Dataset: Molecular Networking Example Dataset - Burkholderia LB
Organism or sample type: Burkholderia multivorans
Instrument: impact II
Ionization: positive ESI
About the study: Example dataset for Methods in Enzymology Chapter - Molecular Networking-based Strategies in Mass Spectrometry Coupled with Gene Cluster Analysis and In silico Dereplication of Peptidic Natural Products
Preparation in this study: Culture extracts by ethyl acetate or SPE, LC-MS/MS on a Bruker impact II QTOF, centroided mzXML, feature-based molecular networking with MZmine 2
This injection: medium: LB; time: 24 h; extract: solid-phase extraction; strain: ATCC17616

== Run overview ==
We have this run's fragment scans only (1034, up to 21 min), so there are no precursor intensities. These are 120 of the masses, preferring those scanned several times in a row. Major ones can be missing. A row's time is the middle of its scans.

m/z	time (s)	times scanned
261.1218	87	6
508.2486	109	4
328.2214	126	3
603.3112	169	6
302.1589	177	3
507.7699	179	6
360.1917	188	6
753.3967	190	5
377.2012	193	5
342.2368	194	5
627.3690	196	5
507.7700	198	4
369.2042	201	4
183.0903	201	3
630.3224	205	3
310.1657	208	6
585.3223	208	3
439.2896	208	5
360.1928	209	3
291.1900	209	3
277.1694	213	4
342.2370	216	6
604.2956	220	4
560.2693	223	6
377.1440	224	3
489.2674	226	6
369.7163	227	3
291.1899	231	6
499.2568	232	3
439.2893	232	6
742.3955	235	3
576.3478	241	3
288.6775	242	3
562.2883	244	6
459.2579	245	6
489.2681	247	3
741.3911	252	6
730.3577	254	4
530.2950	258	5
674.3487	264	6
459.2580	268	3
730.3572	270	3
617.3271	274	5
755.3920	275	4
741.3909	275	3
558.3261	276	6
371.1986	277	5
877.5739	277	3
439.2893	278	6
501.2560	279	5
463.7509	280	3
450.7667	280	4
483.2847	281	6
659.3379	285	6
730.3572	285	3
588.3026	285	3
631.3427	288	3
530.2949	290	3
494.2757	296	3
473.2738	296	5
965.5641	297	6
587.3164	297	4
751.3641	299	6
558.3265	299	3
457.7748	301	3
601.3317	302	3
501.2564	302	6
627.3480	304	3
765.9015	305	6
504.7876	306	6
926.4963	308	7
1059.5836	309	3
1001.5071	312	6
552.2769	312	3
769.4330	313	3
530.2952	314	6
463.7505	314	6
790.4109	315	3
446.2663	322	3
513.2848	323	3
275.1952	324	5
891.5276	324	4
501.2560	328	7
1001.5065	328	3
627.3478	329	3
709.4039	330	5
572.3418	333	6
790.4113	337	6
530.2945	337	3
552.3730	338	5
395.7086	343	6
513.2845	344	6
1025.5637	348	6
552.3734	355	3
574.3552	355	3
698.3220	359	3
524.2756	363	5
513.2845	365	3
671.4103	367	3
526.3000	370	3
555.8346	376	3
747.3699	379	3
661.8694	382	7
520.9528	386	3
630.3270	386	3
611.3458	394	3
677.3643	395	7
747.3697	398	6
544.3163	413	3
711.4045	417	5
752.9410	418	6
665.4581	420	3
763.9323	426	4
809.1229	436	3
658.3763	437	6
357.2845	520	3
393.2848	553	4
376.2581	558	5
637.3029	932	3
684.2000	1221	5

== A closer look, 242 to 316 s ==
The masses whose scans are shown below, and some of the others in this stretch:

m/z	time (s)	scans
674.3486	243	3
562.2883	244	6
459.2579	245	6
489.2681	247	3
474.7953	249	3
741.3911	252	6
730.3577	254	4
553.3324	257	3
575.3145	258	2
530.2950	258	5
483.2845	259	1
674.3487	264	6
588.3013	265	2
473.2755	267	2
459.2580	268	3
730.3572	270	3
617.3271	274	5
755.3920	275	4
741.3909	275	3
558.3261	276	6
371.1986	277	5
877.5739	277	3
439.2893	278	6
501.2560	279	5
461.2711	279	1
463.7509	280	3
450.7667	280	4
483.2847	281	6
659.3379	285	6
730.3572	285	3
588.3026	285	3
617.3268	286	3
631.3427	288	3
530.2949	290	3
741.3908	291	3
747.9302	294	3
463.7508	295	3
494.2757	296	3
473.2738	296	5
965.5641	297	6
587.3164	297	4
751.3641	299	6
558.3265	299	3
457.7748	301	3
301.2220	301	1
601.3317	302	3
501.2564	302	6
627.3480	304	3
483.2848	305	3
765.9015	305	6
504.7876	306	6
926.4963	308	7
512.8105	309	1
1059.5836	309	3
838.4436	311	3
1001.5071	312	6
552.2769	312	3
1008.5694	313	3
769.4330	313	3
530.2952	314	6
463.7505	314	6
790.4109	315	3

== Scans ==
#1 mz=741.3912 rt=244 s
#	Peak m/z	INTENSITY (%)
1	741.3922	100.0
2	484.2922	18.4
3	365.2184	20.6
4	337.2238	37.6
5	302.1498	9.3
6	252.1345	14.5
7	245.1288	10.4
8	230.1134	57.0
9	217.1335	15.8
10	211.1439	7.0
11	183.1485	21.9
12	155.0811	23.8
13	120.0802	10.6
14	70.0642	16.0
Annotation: C36H53N8O9+; most likely C36H52N8O9 as [M+H]+. No structure assigned. Confidence 0.86.
Ranked candidates for C36H52N8O9 [M+H]+:
  CCC(C)C(NC(=O)C1CCCN1C(=O)CNC(=O)C1CCCN1C(=O)C(N)Cc1ccccc1)C(=O)N1CCCC1C(=O)NC(CC(N)=O)C(=O)O 47%
  other 53%
Assigned peaks:
  741.3922 precursor
  217.1335 C13H17N2O+
  211.1439 C11H19N2O2+
  155.0811 C7H11N2O2+
  120.0802 C8H10N+
  70.0642 C4H8N+

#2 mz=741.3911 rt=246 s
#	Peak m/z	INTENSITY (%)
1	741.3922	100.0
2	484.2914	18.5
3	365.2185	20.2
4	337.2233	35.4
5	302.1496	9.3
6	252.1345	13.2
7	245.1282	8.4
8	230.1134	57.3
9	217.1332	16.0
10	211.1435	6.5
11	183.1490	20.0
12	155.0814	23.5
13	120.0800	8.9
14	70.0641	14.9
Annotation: C36H53N8O9+; most likely C36H52N8O9 as [M+H]+. No structure assigned. Confidence 0.86.
Ranked candidates for C36H52N8O9 [M+H]+:
  CCC(C)C(NC(=O)C1CCCN1C(=O)CNC(=O)C1CCCN1C(=O)C(N)Cc1ccccc1)C(=O)N1CCCC1C(=O)NC(CC(N)=O)C(=O)O 47%
  other 53%
Assigned peaks:
  741.3922 precursor
  245.1282 C14H17N2O2+
  217.1332 C13H17N2O+
  211.1435 C11H19N2O2+
  155.0814 C7H11N2O2+
  120.0800 C8H10N+
  70.0641 C4H8N+

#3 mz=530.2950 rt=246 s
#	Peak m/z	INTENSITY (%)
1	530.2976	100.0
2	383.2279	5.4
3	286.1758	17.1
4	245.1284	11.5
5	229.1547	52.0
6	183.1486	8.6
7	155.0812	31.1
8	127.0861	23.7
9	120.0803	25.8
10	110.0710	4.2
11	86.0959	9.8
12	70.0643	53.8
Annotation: Tentatively CCC(C)C(NC(=O)C1CCCN1C(=O)CNC(=O)C1CCCN1C(=O)C(N)Cc1ccccc1)C(=O)O or a related isomer (C27H39N5O6, [M+H]+). Confidence 0.53. Class: Polypeptides.
Ranked candidates for C27H39N5O6 [M+H]+:
  CCC(C)C(NC(=O)C1CCCN1C(=O)CNC(=O)C1CCCN1C(=O)C(N)Cc1ccccc1)C(=O)O 40%
  CC(C)CC(NC(=O)C1CCCN1C(=O)CNC(=O)C1CCCN1C(=O)C(N)Cc1ccccc1)C(=O)O (in silico) 4%
  other 56%
Assigned peaks:
  530.2976 precursor
  383.2279 C18H31N4O5+
  245.1284 C14H17N2O2+
  229.1547 C11H21N2O3+
  155.0812 C7H11N2O2+
  127.0861 C6H11N2O+
  120.0803 C8H10N+
  110.0710 C5H8N3+
  86.0959 C5H12N+
  70.0643 C4H8N+

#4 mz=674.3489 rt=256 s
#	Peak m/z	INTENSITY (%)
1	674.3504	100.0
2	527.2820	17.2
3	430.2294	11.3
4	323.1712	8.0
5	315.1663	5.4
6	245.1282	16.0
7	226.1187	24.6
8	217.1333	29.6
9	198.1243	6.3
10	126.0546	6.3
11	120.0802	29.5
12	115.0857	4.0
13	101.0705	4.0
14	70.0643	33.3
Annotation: Likely CC(C)C(NC(=O)C(CO)NC(=O)C(CCC(N)=O)NC(=O)C1CCCN1C(=O)C1CCCN1C(=O)C(N)Cc1ccccc1)C(=O)O or a close isomer (C32H47N7O9, [M+H]+). Confidence 0.76. Class: Polypeptides.
Assigned peaks:
  674.3504 precursor
  245.1282 C14H17N2O2+
  217.1333 C13H17N2O+
  126.0546 C6H8NO2+
  120.0802 C8H10N+
  115.0857 C5H11N2O+
  101.0705 C4H9N2O+
  70.0643 C4H8N+

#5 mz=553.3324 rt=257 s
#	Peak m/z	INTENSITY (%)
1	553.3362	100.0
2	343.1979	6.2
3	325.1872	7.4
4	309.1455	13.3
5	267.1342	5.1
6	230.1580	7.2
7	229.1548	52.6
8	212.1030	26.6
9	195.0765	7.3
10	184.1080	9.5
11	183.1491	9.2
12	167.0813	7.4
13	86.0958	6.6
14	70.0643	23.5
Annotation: Small ions: 86.0958 C5H12N+, 70.0643 C4H8N+. Commonly read as 70.0643 (proline immonium), though other structures fit.

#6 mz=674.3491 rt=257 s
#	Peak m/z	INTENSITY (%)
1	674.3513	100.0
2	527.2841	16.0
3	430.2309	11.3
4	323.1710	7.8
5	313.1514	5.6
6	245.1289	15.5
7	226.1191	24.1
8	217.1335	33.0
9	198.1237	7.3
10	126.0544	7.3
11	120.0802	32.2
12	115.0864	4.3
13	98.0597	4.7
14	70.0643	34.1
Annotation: Likely CC(C)C(NC(=O)C(CO)NC(=O)C(CCC(N)=O)NC(=O)C1CCCN1C(=O)C1CCCN1C(=O)C(N)Cc1ccccc1)C(=O)O or a close isomer (C32H47N7O9, [M+H]+). Confidence 0.76. Class: Polypeptides.
Assigned peaks:
  674.3513 precursor
  527.2841 C28H39N4O6+
  430.2309 C23H32N3O5+
  217.1335 C13H17N2O+
  126.0544 C6H8NO2+
  120.0802 C8H10N+
  115.0864 C5H11N2O+
  98.0597 C5H8NO+
  70.0643 C4H8N+

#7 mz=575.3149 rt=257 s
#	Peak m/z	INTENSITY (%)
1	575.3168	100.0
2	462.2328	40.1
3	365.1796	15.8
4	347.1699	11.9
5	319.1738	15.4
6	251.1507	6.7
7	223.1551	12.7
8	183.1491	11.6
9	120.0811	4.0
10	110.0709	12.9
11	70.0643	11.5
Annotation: C26H44N6NaO7+; most likely C26H44N6O7 as [M+Na]+. No structure assigned. Confidence 0.76.
Assigned peaks:
  575.3168 precursor
  347.1699 C17H23N4O4+
  251.1507 C15H20N2Na+
  223.1551 C11H19N4O+
  120.0811 C8H10N+
  110.0709 C5H8N3+
  70.0643 C4H8N+

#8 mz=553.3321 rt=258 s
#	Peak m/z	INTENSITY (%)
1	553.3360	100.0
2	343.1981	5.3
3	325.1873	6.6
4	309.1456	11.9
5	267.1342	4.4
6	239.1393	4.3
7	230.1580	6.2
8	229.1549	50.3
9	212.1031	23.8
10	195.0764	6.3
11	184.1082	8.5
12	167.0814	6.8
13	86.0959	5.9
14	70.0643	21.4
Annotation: Small ions: 86.0959 C5H12N+, 70.0643 C4H8N+. Commonly read as 70.0643 (proline immonium), though other structures fit.

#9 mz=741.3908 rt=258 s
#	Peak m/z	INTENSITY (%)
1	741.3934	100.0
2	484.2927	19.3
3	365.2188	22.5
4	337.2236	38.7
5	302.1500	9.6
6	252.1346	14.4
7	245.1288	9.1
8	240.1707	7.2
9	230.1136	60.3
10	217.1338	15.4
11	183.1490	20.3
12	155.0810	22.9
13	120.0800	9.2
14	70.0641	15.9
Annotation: C36H53N8O9+; most likely C36H52N8O9 as [M+H]+. No structure assigned. Confidence 0.87.
Ranked candidates for C36H52N8O9 [M+H]+:
  CCC(C)C(NC(=O)C1CCCN1C(=O)CNC(=O)C1CCCN1C(=O)C(N)Cc1ccccc1)C(=O)N1CCCC1C(=O)NC(CC(N)=O)C(=O)O 47%
  other 53%
Assigned peaks:
  741.3934 precursor
  217.1338 C13H17N2O+
  155.0810 C7H11N2O2+
  120.0800 C8H10N+
  70.0641 C4H8N+

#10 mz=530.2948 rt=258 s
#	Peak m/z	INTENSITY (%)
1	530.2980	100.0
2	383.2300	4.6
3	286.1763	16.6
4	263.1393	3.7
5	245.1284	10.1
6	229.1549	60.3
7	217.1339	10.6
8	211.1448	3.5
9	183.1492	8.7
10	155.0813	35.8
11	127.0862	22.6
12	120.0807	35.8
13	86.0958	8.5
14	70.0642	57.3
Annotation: Tentatively CCC(C)C(NC(=O)C1CCCN1C(=O)CNC(=O)C1CCCN1C(=O)C(N)Cc1ccccc1)C(=O)O or a related isomer (C27H39N5O6, [M+H]+). Confidence 0.53. Class: Polypeptides.
Ranked candidates for C27H39N5O6 [M+H]+:
  CCC(C)C(NC(=O)C1CCCN1C(=O)CNC(=O)C1CCCN1C(=O)C(N)Cc1ccccc1)C(=O)O 40%
  CC(C)CC(NC(=O)C1CCCN1C(=O)CNC(=O)C1CCCN1C(=O)C(N)Cc1ccccc1)C(=O)O (in silico) 4%
  other 56%
Assigned peaks:
  530.2980 precursor
  383.2300 C23H31N2O3+
  263.1393 C14H19N2O3+
  245.1284 C14H17N2O2+
  229.1549 C11H21N2O3+
  155.0813 C7H11N2O2+
  127.0862 C6H11N2O+
  120.0807 C8H10N+
  86.0958 C5H12N+
  70.0642 C4H8N+

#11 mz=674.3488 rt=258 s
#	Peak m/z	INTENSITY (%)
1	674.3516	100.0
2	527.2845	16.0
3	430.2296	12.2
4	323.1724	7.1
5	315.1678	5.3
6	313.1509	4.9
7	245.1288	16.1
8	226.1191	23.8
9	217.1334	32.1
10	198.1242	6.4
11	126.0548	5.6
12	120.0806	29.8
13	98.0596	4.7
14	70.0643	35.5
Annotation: Likely CC(C)C(NC(=O)C(CO)NC(=O)C(CCC(N)=O)NC(=O)C1CCCN1C(=O)C1CCCN1C(=O)C(N)Cc1ccccc1)C(=O)O or a close isomer (C32H47N7O9, [M+H]+). Confidence 0.76. Class: Polypeptides.
Assigned peaks:
  674.3516 precursor
  527.2845 C28H39N4O6+
  315.1678 C18H23N2O3+
  217.1334 C13H17N2O+
  126.0548 C6H8NO2+
  120.0806 C8H10N+
  98.0596 C5H8NO+
  70.0643 C4H8N+

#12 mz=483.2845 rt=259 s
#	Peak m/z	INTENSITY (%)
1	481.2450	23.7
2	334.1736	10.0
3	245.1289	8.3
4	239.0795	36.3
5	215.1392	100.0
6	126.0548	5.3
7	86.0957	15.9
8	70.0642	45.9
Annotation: Small ions: 126.0548 C6H8NO2+, 86.0957 C5H12N+, 70.0642 C4H8N+. Commonly read as 86.0957 (leucine or isoleucine immonium), 70.0642 (proline immonium), though other structures fit.

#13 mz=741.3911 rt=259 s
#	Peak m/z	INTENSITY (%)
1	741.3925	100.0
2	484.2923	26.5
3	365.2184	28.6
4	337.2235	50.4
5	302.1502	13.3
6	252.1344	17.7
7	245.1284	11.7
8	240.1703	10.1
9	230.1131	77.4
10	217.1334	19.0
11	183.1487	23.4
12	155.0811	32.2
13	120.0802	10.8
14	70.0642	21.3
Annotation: C36H53N8O9+; most likely C36H52N8O9 as [M+H]+. No structure assigned. Confidence 0.87.
Ranked candidates for C36H52N8O9 [M+H]+:
  CCC(C)C(NC(=O)C1CCCN1C(=O)CNC(=O)C1CCCN1C(=O)C(N)Cc1ccccc1)C(=O)N1CCCC1C(=O)NC(CC(N)=O)C(=O)O 47%
  other 53%
Assigned peaks:
  741.3925 precursor
  245.1284 C14H17N2O2+
  240.1703 C12H22N3O2+
  217.1334 C13H17N2O+
  155.0811 C7H11N2O2+
  120.0802 C8H10N+
  70.0642 C4H8N+

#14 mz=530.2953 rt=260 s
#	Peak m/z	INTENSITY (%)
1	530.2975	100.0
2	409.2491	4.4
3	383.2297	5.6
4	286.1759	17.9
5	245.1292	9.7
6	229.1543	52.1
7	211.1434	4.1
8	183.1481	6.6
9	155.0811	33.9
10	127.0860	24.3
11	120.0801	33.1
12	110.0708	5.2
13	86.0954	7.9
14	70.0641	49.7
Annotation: Tentatively CCC(C)C(NC(=O)C1CCCN1C(=O)CNC(=O)C1CCCN1C(=O)C(N)Cc1ccccc1)C(=O)O or a related isomer (C27H39N5O6, [M+H]+). Confidence 0.53. Class: Polypeptides.
Ranked candidates for C27H39N5O6 [M+H]+:
  CCC(C)C(NC(=O)C1CCCN1C(=O)CNC(=O)C1CCCN1C(=O)C(N)Cc1ccccc1)C(=O)O 40%
  CC(C)CC(NC(=O)C1CCCN1C(=O)CNC(=O)C1CCCN1C(=O)C(N)Cc1ccccc1)C(=O)O (in silico) 4%
  other 56%
Assigned peaks:
  530.2975 precursor
  383.2297 C23H31N2O3+
  229.1543 C11H21N2O3+
  211.1434 C11H19N2O2+
  155.0811 C7H11N2O2+
  127.0860 C6H11N2O+
  120.0801 C8H10N+
  110.0708 C5H8N3+
  86.0954 C5H12N+
  70.0641 C4H8N+

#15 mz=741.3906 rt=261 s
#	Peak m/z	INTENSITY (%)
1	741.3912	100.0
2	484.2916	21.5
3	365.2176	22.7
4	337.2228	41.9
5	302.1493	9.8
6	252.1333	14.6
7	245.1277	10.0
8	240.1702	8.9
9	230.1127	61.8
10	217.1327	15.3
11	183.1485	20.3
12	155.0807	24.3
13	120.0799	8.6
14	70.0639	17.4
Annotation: C36H53N8O9+; most likely C36H52N8O9 as [M+H]+. No structure assigned. Confidence 0.87.
Ranked candidates for C36H52N8O9 [M+H]+:
  CCC(C)C(NC(=O)C1CCCN1C(=O)CNC(=O)C1CCCN1C(=O)C(N)Cc1ccccc1)C(=O)N1CCCC1C(=O)NC(CC(N)=O)C(=O)O 47%
  other 53%
Assigned peaks:
  741.3912 precursor
  337.2228 C17H29N4O3+
  302.1493 C16H20N3O3+
  252.1333 C12H18N3O3+
  245.1277 C14H17N2O2+
  240.1702 C12H22N3O2+
  217.1327 C13H17N2O+
  155.0807 C7H11N2O2+
  120.0799 C8H10N+
  70.0639 C4H8N+

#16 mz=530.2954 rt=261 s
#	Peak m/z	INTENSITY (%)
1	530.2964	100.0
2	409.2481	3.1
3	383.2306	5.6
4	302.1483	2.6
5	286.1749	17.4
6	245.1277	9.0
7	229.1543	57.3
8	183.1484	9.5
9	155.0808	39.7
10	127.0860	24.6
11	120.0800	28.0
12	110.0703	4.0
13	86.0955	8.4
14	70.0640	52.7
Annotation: Tentatively CCC(C)C(NC(=O)C1CCCN1C(=O)CNC(=O)C1CCCN1C(=O)C(N)Cc1ccccc1)C(=O)O or a related isomer (C27H39N5O6, [M+H]+). Confidence 0.53. Class: Polypeptides.
Ranked candidates for C27H39N5O6 [M+H]+:
  CCC(C)C(NC(=O)C1CCCN1C(=O)CNC(=O)C1CCCN1C(=O)C(N)Cc1ccccc1)C(=O)O 40%
  CC(C)CC(NC(=O)C1CCCN1C(=O)CNC(=O)C1CCCN1C(=O)C(N)Cc1ccccc1)C(=O)O (in silico) 4%
  other 56%
Assigned peaks:
  530.2964 precursor
  409.2481 C25H33N2O3+
  383.2306 C23H31N2O3+
  302.1483 C16H20N3O3+
  286.1749 C13H24N3O4+
  245.1277 C14H17N2O2+
  229.1543 C11H21N2O3+
  155.0808 C7H11N2O2+
  127.0860 C6H11N2O+
  120.0800 C8H10N+
  110.0703 C5H8N3+
  86.0955 C5H12N+
  70.0640 C4H8N+

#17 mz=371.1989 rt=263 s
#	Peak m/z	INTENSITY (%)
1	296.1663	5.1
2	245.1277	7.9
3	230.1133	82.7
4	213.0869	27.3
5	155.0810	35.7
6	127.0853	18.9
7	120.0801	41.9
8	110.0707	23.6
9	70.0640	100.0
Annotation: Small ions: 120.0801 C8H10N+, 70.0640 C4H8N+. Commonly read as 120.0801 (phenylalanine immonium), 70.0640 (proline immonium), though other structures fit.

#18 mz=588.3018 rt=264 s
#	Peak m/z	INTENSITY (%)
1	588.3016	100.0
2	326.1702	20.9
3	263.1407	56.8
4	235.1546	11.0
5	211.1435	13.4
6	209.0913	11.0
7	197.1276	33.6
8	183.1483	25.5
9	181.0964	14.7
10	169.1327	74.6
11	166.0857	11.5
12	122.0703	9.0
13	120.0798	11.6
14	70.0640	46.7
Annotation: Tentatively CC(C)C(NC(=O)C1CCCN1)C(=O)NC(CCC(=O)O)C(=O)N1CCCC1C(=O)NC(Cc1ccccc1)C(=O)O or a related isomer (C29H41N5O8, [M+H]+). Confidence 0.50.
Assigned peaks:
  588.3016 precursor
  326.1702 C15H24N3O5+
  263.1407 C19H19O+
  235.1546 C12H19N4O+
  211.1435 C11H19N2O2+
  209.0913 C10H13N2O3+
  197.1276 C10H17N2O2+
  181.0964 C9H13N2O2+
  169.1327 C9H17N2O+
  166.0857 C9H12NO2+
  122.0703 C6H8N3+
  120.0798 C8H10N+
  70.0640 C4H8N+

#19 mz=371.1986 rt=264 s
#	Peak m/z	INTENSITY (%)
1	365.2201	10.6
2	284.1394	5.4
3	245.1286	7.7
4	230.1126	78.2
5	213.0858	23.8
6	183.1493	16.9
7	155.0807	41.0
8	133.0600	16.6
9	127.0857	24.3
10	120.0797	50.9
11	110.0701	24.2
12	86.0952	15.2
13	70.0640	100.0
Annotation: Small ions: 120.0797 C8H10N+, 110.0701 C5H8N3+, 86.0952 C5H12N+, 70.0640 C4H8N+. Commonly read as 120.0797 (phenylalanine immonium), 110.0701 (histidine immonium), 86.0952 (leucine or isoleucine immonium), though other structures fit. Tentative formulas, best first: C18H31N2O4S+, score 0.19.

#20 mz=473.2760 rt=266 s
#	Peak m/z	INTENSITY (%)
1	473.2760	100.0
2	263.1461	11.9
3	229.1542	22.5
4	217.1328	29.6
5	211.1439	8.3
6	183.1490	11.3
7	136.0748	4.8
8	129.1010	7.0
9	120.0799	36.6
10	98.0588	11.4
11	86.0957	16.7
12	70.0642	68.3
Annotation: Small ions: 120.0799 C8H10N+, 86.0957 C5H12N+, 70.0642 C4H8N+. Commonly read as 120.0799 (phenylalanine immonium), 86.0957 (leucine or isoleucine immonium), 70.0642 (proline immonium), though other structures fit.

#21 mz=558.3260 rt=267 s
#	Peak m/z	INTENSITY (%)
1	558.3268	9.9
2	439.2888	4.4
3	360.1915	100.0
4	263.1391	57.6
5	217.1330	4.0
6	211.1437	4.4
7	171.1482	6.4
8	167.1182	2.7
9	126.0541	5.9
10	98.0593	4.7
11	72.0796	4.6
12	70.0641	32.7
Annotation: Tentatively CC(C)C(N)C(=O)NC(C(=O)N1CCCC1C(=O)N1CCCC1C(=O)NC(Cc1ccccc1)C(=O)O)C(C)C or a related isomer (C29H43N5O6, [M+H]+). Confidence 0.53. Class: Polypeptides.
Ranked candidates for C29H43N5O6 [M+H]+:
  CC(C)C(N)C(=O)NC(C(=O)N1CCCC1C(=O)N1CCCC1C(=O)NC(Cc1ccccc1)C(=O)O)C(C)C 46%
  other 54%
Assigned peaks:
  558.3268 precursor
  439.2888 C22H39N4O5+
  263.1391 C14H19N2O3+
  211.1437 C11H19N2O2+
  171.1482 C9H19N2O+
  126.0541 C6H8NO2+
  98.0593 C5H8NO+
  72.0796 C4H10N+
  70.0641 C4H8N+

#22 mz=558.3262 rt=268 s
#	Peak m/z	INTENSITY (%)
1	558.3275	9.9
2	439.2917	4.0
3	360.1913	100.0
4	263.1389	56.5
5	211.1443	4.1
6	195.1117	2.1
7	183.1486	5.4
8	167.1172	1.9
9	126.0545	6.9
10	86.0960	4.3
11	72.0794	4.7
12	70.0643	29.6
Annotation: Tentatively CC(C)C(N)C(=O)NC(C(=O)N1CCCC1C(=O)N1CCCC1C(=O)NC(Cc1ccccc1)C(=O)O)C(C)C or a related isomer (C29H43N5O6, [M+H]+). Confidence 0.53. Class: Polypeptides.
Ranked candidates for C29H43N5O6 [M+H]+:
  CC(C)C(N)C(=O)NC(C(=O)N1CCCC1C(=O)N1CCCC1C(=O)NC(Cc1ccccc1)C(=O)O)C(C)C 45%
  other 55%
Assigned peaks:
  558.3275 precursor
  263.1389 C14H19N2O3+
  211.1443 C11H19N2O2+
  126.0545 C6H8NO2+
  86.0960 C5H12N+
  72.0794 C4H10N+
  70.0643 C4H8N+

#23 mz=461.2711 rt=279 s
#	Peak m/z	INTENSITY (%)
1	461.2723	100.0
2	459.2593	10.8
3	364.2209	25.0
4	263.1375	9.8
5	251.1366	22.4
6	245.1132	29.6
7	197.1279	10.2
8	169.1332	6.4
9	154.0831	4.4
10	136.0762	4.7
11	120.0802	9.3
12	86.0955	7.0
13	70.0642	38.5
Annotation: Best ion formula, uncertain: C22H38N4NaO5+. Confidence 0.51.
Assigned peaks:
  461.2723 precursor
  263.1375 C14H19N2O3+
  169.1332 C9H17N2O+
  154.0831 C6H13NNaO2+
  120.0802 C8H10N+
  86.0955 C5H12N+
  70.0642 C4H8N+

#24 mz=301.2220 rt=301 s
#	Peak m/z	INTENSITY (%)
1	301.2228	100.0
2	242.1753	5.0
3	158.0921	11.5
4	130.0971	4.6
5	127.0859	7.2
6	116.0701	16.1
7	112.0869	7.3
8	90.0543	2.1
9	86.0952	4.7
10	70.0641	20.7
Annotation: Tentatively 5-(diaminomethylideneamino)-2-(octanoylamino)pentanoic acid, CCCCCCCC(=O)NC(CCCNC(=N)N)C(=O)O or a related isomer (C14H28N4O3, [M+H]+). This structure is predicted, not taken from a compound database. Confidence 0.58. Class: Carboxylic acids and derivatives.
Assigned peaks:
  301.2228 precursor
  242.1753 C13H24NO3+ (loss of CH5N3)
  158.0921 C6H12N3O2+
  130.0971 C5H12N3O+
  127.0859 C6H11N2O+
  116.0701 C5H10NO2+
  112.0869 C5H10N3+
  90.0543 C3H8NO2+
  86.0952 C5H12N+
  70.0641 C4H8N+

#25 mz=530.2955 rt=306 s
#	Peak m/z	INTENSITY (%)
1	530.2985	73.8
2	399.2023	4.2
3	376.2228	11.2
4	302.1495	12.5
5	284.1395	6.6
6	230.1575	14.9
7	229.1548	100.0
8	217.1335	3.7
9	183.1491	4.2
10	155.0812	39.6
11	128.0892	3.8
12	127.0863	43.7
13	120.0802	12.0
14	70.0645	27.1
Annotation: Small ions: 127.0863 C6H11N2O+, 120.0802 C8H10N+, 70.0645 C4H8N+. Commonly read as 70.0645 (proline immonium), though other structures fit.

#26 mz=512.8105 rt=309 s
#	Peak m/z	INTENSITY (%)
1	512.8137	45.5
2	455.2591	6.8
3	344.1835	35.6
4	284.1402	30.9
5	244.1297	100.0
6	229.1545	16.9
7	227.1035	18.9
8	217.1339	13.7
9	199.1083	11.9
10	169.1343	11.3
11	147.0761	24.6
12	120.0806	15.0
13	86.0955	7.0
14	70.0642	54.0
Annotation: Small ions: 120.0806 C8H10N+, 86.0955 C5H12N+, 70.0642 C4H8N+. Commonly read as 120.0806 (phenylalanine immonium), 70.0642 (proline immonium), though other structures fit.

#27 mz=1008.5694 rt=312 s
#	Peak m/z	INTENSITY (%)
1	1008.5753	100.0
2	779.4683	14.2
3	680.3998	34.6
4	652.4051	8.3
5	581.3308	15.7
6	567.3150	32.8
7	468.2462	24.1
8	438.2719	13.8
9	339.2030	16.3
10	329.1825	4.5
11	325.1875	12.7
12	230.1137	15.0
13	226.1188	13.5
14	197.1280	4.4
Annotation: Unassigned.

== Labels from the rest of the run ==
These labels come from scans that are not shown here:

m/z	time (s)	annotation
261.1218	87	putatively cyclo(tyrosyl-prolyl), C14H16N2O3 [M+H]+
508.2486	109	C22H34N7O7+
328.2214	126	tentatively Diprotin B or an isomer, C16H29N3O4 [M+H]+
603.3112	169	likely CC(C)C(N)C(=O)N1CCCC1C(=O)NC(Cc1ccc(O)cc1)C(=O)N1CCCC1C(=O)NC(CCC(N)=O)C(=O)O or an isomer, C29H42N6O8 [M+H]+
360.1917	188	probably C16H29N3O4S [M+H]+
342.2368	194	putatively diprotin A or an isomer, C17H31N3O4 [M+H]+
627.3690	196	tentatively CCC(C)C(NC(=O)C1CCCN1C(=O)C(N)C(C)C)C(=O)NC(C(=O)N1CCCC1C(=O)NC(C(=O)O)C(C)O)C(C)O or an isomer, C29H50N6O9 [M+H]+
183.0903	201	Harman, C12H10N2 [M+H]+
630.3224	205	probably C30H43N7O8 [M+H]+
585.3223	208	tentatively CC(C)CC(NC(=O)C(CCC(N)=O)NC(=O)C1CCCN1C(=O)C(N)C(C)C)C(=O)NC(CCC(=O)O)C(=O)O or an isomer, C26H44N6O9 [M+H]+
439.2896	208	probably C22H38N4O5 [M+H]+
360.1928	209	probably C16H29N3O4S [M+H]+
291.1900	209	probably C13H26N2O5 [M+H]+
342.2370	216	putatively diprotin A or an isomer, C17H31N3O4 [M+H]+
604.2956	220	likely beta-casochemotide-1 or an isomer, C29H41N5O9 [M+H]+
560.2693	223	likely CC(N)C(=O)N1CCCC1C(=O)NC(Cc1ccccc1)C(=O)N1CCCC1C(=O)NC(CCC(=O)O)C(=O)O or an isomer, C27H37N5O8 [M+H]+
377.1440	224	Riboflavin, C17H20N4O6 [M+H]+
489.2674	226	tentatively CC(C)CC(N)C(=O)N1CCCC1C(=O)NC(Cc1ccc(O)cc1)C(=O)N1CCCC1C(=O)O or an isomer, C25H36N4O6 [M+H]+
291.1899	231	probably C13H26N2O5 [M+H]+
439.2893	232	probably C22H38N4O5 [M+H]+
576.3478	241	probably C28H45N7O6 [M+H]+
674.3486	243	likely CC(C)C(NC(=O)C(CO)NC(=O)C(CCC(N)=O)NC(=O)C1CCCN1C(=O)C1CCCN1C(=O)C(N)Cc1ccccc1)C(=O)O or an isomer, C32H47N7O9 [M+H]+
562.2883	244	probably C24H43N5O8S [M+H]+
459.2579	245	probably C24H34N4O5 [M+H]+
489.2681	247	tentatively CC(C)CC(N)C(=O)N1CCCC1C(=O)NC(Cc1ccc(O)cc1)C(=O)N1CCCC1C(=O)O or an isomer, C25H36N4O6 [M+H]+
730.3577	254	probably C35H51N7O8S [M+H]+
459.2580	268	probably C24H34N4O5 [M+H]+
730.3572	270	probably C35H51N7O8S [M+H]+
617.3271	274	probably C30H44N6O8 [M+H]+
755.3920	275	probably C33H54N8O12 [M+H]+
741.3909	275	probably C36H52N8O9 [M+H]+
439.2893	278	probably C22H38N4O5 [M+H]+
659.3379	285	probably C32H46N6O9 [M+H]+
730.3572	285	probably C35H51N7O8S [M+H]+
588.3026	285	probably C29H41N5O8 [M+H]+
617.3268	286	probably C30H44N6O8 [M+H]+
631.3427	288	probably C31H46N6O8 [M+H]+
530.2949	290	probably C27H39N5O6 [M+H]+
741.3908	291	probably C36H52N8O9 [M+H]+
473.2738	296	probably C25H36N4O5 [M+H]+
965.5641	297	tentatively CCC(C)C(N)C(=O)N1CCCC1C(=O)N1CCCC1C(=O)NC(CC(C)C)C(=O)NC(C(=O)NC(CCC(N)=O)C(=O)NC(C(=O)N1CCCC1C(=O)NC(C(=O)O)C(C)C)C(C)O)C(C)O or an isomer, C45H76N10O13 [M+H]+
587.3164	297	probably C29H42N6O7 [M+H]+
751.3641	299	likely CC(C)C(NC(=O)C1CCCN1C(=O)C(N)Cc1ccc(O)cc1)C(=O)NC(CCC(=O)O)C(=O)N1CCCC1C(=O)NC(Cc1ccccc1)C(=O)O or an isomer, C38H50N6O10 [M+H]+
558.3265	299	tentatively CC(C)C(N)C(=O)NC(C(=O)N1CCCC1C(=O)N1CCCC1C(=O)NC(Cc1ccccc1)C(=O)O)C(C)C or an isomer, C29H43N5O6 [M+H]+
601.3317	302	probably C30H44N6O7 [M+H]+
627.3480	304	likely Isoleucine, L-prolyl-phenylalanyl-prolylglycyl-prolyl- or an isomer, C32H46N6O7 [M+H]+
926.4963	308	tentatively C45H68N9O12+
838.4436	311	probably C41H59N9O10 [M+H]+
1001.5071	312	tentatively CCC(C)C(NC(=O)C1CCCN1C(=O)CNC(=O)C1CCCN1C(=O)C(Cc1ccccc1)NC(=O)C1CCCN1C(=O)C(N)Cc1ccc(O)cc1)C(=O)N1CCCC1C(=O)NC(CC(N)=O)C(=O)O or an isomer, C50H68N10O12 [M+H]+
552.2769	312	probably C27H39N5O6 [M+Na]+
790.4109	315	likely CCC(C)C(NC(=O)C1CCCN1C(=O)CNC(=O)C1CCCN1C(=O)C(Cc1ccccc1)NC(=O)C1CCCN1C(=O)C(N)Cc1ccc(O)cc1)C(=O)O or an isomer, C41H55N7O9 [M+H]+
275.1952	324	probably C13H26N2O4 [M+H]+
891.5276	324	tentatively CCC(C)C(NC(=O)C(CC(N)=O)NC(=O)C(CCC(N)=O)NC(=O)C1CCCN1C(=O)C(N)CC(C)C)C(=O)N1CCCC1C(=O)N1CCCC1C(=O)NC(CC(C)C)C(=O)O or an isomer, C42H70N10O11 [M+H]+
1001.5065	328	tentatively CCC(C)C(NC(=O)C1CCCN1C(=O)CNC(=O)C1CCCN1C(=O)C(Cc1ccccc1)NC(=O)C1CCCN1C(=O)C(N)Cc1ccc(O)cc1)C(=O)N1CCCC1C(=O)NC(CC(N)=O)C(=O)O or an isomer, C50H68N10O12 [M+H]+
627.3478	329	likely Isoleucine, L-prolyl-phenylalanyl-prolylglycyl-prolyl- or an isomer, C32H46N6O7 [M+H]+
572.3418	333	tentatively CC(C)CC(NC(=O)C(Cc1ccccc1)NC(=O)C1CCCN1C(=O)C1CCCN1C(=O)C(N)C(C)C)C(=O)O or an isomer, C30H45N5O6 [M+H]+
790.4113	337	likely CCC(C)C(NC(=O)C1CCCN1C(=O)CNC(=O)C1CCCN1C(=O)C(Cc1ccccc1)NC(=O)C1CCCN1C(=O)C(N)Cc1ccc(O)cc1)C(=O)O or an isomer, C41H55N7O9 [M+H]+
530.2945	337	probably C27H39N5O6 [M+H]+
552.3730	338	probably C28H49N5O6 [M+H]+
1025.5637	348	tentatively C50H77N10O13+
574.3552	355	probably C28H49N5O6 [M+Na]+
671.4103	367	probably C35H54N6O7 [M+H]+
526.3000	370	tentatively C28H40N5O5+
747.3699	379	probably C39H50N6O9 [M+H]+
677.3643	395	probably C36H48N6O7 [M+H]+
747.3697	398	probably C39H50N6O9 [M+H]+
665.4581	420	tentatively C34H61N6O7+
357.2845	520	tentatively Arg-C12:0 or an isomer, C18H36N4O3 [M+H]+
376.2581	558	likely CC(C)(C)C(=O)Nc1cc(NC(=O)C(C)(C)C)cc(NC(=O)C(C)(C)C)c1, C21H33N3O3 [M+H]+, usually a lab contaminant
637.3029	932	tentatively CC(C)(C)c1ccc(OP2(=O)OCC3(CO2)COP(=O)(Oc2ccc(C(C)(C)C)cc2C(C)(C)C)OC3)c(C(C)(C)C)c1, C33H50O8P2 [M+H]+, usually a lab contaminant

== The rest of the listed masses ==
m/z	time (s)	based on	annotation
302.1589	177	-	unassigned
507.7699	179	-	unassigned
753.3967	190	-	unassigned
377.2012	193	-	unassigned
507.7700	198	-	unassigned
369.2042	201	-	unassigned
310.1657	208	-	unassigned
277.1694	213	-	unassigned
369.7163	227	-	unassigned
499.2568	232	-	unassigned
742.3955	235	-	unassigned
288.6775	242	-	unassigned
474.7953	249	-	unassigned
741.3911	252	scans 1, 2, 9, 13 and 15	probably C36H52N8O9 [M+H]+
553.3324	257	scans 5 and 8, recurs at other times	unassigned (perhaps background, or a peak's tail)
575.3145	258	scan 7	probably C26H44N6O7 [M+Na]+
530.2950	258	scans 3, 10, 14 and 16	tentatively CCC(C)C(NC(=O)C1CCCN1C(=O)CNC(=O)C1CCCN1C(=O)C(N)Cc1ccccc1)C(=O)O or an isomer, C27H39N5O6 [M+H]+
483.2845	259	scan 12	unassigned
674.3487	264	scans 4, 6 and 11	likely CC(C)C(NC(=O)C(CO)NC(=O)C(CCC(N)=O)NC(=O)C1CCCN1C(=O)C1CCCN1C(=O)C(N)Cc1ccccc1)C(=O)O or an isomer, C32H47N7O9 [M+H]+
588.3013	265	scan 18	tentatively CC(C)C(NC(=O)C1CCCN1)C(=O)NC(CCC(=O)O)C(=O)N1CCCC1C(=O)NC(Cc1ccccc1)C(=O)O or an isomer, C29H41N5O8 [M+H]+
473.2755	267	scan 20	unassigned
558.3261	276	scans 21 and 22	tentatively CC(C)C(N)C(=O)NC(C(=O)N1CCCC1C(=O)N1CCCC1C(=O)NC(Cc1ccccc1)C(=O)O)C(C)C or an isomer, C29H43N5O6 [M+H]+
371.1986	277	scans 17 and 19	unassigned
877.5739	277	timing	probably [2M+H]+ of the molecule that gives 439.2893 (C22H38N4O5)
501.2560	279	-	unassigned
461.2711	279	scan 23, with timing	probably [M+Na]+ of the molecule that gives 439.2893 (C22H38N4O5)
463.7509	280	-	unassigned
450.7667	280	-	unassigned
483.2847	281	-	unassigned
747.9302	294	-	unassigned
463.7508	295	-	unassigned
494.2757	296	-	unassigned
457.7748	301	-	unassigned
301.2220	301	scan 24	tentatively 5-(diaminomethylideneamino)-2-(octanoylamino)pentanoic acid or an isomer, C14H28N4O3 [M+H]+
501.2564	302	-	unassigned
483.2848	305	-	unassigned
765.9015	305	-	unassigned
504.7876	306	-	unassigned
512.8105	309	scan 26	unassigned
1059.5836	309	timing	probably [2M+H]+ of the molecule that gives 552.2769 (C27H39N5O6)
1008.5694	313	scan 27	unassigned
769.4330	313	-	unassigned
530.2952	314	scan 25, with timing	probably [M+H]+ of the molecule that gives 552.2769 (C27H39N5O6)
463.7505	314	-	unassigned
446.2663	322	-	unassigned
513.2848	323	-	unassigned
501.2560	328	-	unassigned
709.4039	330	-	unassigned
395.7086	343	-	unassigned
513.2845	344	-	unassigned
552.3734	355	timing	probably [M+H]+ of the molecule that gives 574.3552 (C28H49N5O6)
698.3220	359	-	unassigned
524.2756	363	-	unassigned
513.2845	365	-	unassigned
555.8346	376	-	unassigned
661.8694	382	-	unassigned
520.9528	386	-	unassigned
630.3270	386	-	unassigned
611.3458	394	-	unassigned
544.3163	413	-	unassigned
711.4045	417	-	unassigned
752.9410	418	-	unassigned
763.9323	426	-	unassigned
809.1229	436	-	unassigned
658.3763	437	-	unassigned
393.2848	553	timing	probably [M+NH4]+ of the molecule that gives 376.2581 (C21H33N3O3), usually a lab contaminant
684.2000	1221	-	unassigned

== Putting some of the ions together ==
- At 278 s, 3 masses probably come from one molecule, C22H38N4O5: 439.2893 [M+H]+, 461.2711 [M+Na]+ and 877.5739 [2M+H]+.
- At 312 s, 3 masses probably come from one molecule, C27H39N5O6: 552.2769 [M+Na]+, 530.2952 [M+H]+ and 1059.5836 [2M+H]+.
- At 355 s, 2 masses probably come from one molecule, C28H49N5O6: 574.3552 [M+Na]+ and 552.3734 [M+H]+.
- At 558 s, 2 masses probably come from one molecule, likely CC(C)(C)C(=O)Nc1cc(NC(=O)C(C)(C)C)cc(NC(=O)C(C)(C)C)c1 (C21H33N3O3), usually a lab contaminant: 376.2581 [M+H]+ and 393.2848 [M+NH4]+.